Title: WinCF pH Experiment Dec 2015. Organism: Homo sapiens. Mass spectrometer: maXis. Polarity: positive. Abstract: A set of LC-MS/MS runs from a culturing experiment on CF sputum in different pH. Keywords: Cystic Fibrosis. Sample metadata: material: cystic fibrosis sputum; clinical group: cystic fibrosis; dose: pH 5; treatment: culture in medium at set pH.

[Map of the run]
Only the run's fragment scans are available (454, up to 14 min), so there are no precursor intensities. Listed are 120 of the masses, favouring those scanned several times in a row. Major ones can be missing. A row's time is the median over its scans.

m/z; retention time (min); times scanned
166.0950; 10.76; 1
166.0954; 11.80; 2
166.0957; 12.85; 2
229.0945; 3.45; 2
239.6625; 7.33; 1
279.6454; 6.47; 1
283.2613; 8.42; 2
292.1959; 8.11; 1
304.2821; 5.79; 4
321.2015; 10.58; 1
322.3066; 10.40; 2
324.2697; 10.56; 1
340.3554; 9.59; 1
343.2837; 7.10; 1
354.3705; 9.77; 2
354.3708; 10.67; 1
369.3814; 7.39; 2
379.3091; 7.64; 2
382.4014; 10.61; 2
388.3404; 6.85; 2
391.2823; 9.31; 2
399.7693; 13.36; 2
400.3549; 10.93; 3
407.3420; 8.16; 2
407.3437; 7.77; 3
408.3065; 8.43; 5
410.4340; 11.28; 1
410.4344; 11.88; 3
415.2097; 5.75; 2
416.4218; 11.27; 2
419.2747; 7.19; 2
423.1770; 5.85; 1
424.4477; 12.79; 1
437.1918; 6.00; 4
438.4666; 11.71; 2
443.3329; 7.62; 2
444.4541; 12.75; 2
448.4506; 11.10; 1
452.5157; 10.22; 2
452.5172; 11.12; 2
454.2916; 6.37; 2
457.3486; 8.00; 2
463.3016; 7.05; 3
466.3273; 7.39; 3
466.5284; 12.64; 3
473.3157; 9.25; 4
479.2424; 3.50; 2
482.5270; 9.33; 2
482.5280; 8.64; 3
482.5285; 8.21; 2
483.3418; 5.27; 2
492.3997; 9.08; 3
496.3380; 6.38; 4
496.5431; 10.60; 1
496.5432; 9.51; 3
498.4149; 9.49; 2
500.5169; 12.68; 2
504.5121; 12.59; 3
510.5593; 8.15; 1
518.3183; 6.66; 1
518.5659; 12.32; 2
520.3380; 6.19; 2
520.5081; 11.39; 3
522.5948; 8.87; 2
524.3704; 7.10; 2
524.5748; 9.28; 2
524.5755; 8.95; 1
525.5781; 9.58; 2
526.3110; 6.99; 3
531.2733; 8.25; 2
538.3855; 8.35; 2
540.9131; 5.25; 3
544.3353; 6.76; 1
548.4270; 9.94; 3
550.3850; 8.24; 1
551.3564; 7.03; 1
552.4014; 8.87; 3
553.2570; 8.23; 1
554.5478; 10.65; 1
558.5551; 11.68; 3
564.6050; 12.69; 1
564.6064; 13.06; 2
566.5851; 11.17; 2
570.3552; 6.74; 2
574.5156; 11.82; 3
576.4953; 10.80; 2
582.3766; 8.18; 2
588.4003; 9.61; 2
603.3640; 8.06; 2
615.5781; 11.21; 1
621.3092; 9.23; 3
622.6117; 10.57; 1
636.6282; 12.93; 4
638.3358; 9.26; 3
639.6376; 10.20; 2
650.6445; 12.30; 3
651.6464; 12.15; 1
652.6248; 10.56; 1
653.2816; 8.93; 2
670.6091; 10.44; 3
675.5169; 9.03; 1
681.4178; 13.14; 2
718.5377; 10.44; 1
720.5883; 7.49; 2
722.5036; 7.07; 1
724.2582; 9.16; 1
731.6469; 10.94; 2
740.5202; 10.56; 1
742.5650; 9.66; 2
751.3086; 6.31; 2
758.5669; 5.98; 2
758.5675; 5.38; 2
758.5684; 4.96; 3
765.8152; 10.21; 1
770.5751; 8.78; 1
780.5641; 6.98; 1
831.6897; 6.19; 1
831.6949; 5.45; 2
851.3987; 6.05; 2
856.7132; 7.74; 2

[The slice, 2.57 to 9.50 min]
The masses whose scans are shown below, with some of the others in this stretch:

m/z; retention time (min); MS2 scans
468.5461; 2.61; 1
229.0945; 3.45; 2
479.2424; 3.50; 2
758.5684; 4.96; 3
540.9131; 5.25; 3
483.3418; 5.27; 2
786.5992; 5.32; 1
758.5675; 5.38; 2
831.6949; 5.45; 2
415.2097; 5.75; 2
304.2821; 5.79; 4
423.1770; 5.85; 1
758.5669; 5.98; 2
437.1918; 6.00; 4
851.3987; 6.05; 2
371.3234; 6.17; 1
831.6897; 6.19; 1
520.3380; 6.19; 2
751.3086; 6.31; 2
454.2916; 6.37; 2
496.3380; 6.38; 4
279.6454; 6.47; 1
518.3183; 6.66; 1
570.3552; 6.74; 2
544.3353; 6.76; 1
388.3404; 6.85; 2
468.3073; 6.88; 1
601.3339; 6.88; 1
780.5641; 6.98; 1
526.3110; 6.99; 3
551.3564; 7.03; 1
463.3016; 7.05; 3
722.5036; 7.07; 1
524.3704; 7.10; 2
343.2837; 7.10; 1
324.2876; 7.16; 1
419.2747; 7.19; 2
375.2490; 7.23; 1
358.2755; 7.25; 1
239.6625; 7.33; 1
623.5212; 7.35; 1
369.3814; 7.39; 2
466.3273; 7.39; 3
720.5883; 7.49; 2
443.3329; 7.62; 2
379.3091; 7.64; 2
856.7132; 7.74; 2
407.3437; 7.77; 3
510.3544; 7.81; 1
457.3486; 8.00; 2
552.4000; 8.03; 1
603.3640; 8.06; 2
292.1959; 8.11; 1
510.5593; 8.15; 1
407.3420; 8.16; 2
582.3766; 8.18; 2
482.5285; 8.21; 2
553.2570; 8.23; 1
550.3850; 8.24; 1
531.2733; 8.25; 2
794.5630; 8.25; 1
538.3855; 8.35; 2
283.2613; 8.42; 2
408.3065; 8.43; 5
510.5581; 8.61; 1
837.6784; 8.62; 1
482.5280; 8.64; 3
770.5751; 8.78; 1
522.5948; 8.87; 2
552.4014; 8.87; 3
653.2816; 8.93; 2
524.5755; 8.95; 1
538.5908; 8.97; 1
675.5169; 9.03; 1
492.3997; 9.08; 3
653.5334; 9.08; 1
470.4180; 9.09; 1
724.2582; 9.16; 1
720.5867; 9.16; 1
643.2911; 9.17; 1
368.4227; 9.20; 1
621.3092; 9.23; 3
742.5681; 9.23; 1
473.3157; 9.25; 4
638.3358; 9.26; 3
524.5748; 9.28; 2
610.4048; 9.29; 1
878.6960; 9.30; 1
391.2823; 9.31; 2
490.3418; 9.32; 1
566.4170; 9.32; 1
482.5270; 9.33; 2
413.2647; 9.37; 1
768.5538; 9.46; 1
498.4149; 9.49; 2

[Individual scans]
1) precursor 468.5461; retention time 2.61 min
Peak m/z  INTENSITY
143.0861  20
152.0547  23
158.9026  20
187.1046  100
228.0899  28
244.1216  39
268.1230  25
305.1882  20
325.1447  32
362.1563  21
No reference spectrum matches. No confident formula. Small ions: 143.0861 C11H11+.

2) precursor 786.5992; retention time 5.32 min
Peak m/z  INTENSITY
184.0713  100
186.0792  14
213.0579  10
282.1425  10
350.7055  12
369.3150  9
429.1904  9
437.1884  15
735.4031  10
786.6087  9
PC 36:2, C44H84NO8P, [M+H]+; phosphatidylcholine by its class-specific fragments. Sum composition; the individual chains are not resolved.

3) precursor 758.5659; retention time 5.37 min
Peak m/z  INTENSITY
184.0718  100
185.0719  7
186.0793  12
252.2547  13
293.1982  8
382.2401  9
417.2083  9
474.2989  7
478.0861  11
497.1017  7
phosphatidylcholine; PC 34:2; C42H80NO8P; [M+H]+.

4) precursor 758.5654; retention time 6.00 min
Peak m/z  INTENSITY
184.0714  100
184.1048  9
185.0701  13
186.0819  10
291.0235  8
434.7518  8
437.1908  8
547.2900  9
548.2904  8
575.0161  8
Lipid: PC 34:2 (C42H80NO8P, [M+H]+). Sum composition; the individual chains are not resolved.

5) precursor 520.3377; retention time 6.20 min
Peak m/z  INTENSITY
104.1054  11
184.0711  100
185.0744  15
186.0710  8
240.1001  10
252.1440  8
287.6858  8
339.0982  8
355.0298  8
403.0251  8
lysophosphatidylcholine; LPC 18:2; C26H50NO7P; [M+H]+. Double-bond position and branching are not determined.

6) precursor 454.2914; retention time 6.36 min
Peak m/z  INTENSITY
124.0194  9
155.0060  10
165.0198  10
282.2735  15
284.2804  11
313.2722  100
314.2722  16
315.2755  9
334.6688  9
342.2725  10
[M+H]+ of LPE 16:0, C21H44NO7P (rule-based lipid annotation).

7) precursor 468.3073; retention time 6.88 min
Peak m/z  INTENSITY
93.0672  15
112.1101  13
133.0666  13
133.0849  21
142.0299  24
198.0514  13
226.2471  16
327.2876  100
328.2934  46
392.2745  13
Peaks explained: 327.2876 C20H39O3+, 198.0514 C5H13NO5P+, 133.0849 C6H13O3+. LPE 17:0, C22H46NO7P, [M+H]+; lysophosphatidylethanolamine by its class-specific fragments. The spectrum gives chain length, not branching or attachment site.

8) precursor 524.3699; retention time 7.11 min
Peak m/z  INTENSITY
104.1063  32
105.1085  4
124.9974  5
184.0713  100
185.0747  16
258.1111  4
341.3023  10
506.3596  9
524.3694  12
Level 3: LPC 18:0 | C26H54NO7P | [M+H]+.

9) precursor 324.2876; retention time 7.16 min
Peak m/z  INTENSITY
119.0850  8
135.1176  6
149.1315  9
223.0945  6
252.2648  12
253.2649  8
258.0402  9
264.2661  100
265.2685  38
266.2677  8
Fragments: 264.2661 C18H34N+, 149.1315 C11H17+, 119.0850 C9H11+. Ion formula C20H38NO2+; adduct and structure open. (p = 0.99) Class: Sphingolipids.

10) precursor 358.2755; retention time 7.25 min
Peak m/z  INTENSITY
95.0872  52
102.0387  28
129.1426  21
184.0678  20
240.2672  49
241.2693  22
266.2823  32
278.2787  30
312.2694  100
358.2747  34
Ion formula probably C20H40NO2S+. Some main peaks are unassigned, so the spectrum may be mixed.

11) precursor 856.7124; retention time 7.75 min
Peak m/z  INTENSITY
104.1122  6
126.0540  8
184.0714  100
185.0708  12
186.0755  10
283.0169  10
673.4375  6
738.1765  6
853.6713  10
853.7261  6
[M+H]+ of PC O-42:2, C50H98NO7P (rule-based lipid annotation).

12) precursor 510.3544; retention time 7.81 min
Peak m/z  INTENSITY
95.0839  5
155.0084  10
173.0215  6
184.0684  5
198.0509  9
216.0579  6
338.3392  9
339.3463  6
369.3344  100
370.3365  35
Assigned product ions: 369.3344 C23H45O3+, 198.0509 C5H13NO5P+. Ion formula C25H53NO7P+; adduct and structure open. (p = 1.00) Class: Glycerophospholipids.

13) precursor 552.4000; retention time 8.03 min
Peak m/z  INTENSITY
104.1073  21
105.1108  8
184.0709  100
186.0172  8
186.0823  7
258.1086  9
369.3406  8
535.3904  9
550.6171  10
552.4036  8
lysophosphatidylcholine; LPC 20:0; C28H58NO7P; [M+H]+.

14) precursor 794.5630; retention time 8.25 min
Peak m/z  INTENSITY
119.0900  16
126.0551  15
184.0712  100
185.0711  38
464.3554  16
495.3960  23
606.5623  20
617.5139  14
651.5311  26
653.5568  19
Ion formula probably C45H81NO8P+. (p = 0.75) Class: Glycerophospholipids.

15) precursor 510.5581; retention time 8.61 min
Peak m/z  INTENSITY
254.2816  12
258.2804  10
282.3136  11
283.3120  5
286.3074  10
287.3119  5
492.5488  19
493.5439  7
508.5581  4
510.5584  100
Ion formula probably C34H72NO+.

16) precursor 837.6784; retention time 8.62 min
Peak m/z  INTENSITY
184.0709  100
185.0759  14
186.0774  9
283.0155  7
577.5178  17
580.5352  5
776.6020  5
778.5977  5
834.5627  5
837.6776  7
Ion formula probably C49H94N2O6P+. Some main peaks are unassigned, so the spectrum may be mixed.

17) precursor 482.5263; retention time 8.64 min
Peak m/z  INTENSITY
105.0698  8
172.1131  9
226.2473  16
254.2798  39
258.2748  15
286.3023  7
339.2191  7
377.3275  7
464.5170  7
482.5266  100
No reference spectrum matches. No confident formula. Neutral losses: H2O to 464.5170. Small ions: 105.0698 C8H9+.

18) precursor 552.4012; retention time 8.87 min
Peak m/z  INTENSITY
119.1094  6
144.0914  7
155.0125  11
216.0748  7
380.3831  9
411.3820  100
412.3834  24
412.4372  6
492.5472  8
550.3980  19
Fragments are those of a lysophosphatidylethanolamine. Mass fits LPE 23:0, C28H58NO7P, as [M+H]+.

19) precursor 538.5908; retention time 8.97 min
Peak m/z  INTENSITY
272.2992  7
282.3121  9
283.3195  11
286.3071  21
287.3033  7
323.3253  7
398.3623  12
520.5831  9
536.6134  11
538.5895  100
Ion formula probably C36H76NO+. A better scan would help confirm this.

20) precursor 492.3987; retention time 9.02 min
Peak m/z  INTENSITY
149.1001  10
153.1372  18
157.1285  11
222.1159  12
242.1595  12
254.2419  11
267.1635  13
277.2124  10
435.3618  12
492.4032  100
Ion formula probably C28H55NNaO4+. This ion alone may not settle the call.

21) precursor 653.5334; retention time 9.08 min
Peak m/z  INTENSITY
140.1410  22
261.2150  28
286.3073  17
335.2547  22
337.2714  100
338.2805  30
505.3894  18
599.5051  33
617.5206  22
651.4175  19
Ion formula probably C39H73O7+. A better scan would help confirm this.

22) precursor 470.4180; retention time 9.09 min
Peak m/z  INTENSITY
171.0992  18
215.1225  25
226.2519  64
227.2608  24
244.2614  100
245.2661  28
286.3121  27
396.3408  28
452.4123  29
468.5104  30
Ion formula C28H56NO4+; adduct and structure open. Some main peaks are unassigned, so the spectrum may be mixed.

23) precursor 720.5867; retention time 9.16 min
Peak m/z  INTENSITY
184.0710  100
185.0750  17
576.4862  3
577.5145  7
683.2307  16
Level 3: PC O-32:0 | C40H82NO7P | [M+H]+.

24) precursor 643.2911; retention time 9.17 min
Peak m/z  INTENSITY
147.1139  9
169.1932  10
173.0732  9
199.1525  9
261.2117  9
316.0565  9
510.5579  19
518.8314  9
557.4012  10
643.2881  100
Ion formula probably C33H50NaO7P2+. This ion alone may not settle the call.

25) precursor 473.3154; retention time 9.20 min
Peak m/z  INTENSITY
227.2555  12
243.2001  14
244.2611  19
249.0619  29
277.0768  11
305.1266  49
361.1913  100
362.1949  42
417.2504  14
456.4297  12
Ion formula C29H46O3P+; adduct and structure open. A better scan would help confirm this. Some main peaks are unassigned, so the spectrum may be mixed.

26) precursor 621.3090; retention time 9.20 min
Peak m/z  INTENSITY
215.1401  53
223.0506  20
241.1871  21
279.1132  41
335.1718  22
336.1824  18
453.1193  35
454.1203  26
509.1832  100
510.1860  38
Ion formula C33H51O7P2+; adduct and structure open. A better scan would help confirm this.

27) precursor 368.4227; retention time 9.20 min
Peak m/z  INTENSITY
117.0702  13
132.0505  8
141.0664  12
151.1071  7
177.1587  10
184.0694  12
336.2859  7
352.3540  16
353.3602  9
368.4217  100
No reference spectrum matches. No confident formula. Small ions: 117.0702 C9H9+.

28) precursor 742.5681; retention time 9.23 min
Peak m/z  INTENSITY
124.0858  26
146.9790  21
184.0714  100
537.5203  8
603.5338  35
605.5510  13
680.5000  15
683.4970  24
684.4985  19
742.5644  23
Elutes with scan 23, and together they fit one molecule, C40H82NO7P, as [M+H]+ there and [M+Na]+ here. From this scan alone: Assigned product ions: 684.4985 C38H71NO7P+, 683.4970 C39H72O7P+, 603.5338 C39H71O4+. C42H81NO7P+; most likely C42H80NO7P as [M+H]+. No structure assigned. (p = 0.82) Class: Glycerophospholipids.

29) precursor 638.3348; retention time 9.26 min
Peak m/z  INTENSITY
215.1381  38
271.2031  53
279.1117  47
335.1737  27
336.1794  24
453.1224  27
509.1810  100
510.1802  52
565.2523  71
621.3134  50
Fragment formulas: 510.1802 C24H34NO7P2+, 509.1810 C25H35O7P2+, 453.1224 C21H27O7P2+, 271.2031 C19H27O+. Ion formula probably C33H54NO7P2+. (p = 0.58)

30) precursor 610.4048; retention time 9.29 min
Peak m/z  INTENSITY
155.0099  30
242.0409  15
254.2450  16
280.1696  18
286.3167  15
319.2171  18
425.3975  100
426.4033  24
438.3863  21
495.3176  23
Assigned ions: 425.3975 C27H53O3+, 280.1696 C19H22NO+, 242.0409 C6H13NO7P+, 155.0099 C3H8O5P+. C30H61NO9P+; most likely C30H60NO9P as [M+H]+. No structure assigned. (p = 0.77) Class: Glycerophospholipids.

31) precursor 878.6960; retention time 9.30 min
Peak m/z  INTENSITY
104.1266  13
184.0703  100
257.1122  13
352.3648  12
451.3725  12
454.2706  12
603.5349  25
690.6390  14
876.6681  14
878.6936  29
Ion formula probably C52H97NO7P+.

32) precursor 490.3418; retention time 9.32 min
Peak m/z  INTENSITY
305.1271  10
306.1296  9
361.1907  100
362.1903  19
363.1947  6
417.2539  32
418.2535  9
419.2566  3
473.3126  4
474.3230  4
Ion formula probably C29H49NO3P+. (p = 0.52).
Chance of each structure for C29H45O3P [M+NH4]+:
CC(C)(C)c1ccc(OP(C)(=O)Oc2ccc(C(C)(C)C)cc2C(C)(C)C)c(C(C)(C)C)c1 0.24
bis(2,4-ditert-butylphenyl) methyl phosphite, COP(Oc1ccc(C(C)(C)C)cc1C(C)(C)C)Oc1ccc(C(C)(C)C)cc1C(C)(C)C 0.07
something else 0.69

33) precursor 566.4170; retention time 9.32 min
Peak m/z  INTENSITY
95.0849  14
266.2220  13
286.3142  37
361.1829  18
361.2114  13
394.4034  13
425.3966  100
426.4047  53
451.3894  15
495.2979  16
Fragments are those of a lysophosphatidylethanolamine. Mass fits LPE 24:0, C29H60NO7P, as [M+H]+.

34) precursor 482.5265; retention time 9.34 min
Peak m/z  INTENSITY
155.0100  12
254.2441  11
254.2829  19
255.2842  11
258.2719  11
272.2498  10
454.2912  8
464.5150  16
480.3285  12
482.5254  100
Ion formula probably C32H68NO+. A better scan would help confirm this.

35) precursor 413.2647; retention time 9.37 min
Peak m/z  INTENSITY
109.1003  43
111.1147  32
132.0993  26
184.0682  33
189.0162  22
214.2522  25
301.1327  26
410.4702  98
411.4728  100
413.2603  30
Ion formula probably C24H38NaO4+. A better scan would help confirm this. Some main peaks are unassigned, so the spectrum may be mixed.

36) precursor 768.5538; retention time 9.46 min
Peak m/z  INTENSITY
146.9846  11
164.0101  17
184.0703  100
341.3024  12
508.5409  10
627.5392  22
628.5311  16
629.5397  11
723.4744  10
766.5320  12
Ion formula probably C43H79NO8P+. A better scan would help confirm this.

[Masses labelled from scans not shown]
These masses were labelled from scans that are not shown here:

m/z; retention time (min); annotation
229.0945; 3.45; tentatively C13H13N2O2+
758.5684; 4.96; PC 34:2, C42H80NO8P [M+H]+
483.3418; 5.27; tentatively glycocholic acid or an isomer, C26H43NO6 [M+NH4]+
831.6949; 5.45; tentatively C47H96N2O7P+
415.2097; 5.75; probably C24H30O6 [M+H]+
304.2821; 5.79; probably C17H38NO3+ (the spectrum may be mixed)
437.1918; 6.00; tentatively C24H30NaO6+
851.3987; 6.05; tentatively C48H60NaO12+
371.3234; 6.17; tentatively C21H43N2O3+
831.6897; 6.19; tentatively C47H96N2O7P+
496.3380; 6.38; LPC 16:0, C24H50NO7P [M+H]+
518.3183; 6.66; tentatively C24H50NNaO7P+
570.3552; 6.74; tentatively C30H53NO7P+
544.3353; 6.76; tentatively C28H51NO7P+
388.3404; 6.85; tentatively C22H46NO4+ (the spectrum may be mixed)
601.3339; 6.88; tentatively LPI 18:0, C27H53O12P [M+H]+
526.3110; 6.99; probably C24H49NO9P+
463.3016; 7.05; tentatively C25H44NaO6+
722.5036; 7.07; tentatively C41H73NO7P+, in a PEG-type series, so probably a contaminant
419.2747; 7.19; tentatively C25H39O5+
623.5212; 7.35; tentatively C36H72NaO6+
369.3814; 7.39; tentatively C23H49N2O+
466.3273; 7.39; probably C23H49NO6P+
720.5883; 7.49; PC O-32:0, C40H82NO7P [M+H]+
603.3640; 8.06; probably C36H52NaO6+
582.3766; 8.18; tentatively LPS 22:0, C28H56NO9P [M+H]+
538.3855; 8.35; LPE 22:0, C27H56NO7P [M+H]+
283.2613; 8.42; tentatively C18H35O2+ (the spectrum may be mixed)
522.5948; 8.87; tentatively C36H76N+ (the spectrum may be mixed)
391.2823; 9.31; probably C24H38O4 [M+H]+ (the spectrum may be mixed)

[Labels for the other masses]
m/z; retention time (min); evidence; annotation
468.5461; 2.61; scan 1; unassigned
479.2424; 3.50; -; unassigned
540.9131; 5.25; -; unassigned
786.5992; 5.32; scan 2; PC 36:2, C44H84NO8P [M+H]+
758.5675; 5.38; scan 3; PC 34:2, C42H80NO8P [M+H]+
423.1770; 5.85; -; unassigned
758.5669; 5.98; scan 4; PC 34:2, C42H80NO8P [M+H]+
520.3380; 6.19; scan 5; LPC 18:2, C26H50NO7P [M+H]+
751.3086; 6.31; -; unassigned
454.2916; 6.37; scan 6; LPE 16:0, C21H44NO7P [M+H]+
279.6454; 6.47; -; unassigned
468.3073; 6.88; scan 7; LPE 17:0, C22H46NO7P [M+H]+
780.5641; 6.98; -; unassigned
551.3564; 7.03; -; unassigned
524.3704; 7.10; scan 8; LPC 18:0, C26H54NO7P [M+H]+
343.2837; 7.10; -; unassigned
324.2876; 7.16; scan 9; C20H38NO2+
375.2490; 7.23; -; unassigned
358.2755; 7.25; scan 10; tentatively C20H40NO2S+ (the spectrum may be mixed)
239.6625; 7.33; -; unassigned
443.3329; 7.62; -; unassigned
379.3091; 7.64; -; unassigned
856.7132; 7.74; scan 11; PC O-42:2, C50H98NO7P [M+H]+
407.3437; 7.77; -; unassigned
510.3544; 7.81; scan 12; C25H53NO7P+
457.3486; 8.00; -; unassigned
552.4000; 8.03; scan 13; LPC 20:0, C28H58NO7P [M+H]+
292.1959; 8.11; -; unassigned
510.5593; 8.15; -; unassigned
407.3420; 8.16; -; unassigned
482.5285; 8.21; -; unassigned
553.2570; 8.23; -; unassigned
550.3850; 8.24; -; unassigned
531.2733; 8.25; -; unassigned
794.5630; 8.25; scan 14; tentatively C45H81NO8P+
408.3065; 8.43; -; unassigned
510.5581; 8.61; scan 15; tentatively C34H72NO+
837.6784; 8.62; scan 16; tentatively C49H94N2O6P+ (the spectrum may be mixed)
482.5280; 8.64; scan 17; unassigned
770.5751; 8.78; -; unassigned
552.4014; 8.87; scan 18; LPE 23:0, C28H58NO7P [M+H]+
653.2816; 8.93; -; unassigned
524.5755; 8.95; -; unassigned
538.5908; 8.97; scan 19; tentatively C36H76NO+
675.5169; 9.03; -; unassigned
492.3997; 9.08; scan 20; tentatively C28H55NNaO4+
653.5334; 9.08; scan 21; tentatively C39H73O7+
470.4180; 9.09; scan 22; probably C28H56NO4+ (the spectrum may be mixed)
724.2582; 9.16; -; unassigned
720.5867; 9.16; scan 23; PC O-32:0, C40H82NO7P [M+H]+
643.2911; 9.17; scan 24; tentatively C33H50NaO7P2+
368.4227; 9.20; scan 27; unassigned
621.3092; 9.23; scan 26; probably C33H51O7P2+
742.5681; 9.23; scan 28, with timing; probably C42H80NO7P [M+H]+, though it may just be [M+Na]+ of the molecule that gives 720.5867 (PC O-32:0)
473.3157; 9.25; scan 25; probably C29H46O3P+ (the spectrum may be mixed)
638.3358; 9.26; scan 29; tentatively C33H54NO7P2+
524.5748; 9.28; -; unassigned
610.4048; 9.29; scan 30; probably C30H60NO9P [M+H]+
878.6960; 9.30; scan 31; tentatively C52H97NO7P+
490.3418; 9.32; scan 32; tentatively C29H49NO3P+
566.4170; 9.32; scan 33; LPE 24:0, C29H60NO7P [M+H]+
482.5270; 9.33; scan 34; tentatively C32H68NO+
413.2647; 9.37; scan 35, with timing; probably [M+Na]+ of the molecule that gives 391.2823 (C24H38O4)
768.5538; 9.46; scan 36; tentatively C43H79NO8P+
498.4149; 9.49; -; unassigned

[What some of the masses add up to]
- At 9.31 min, 2 masses probably come from one molecule, C24H38O4: 391.2823 [M+H]+ and 413.2647 [M+Na]+.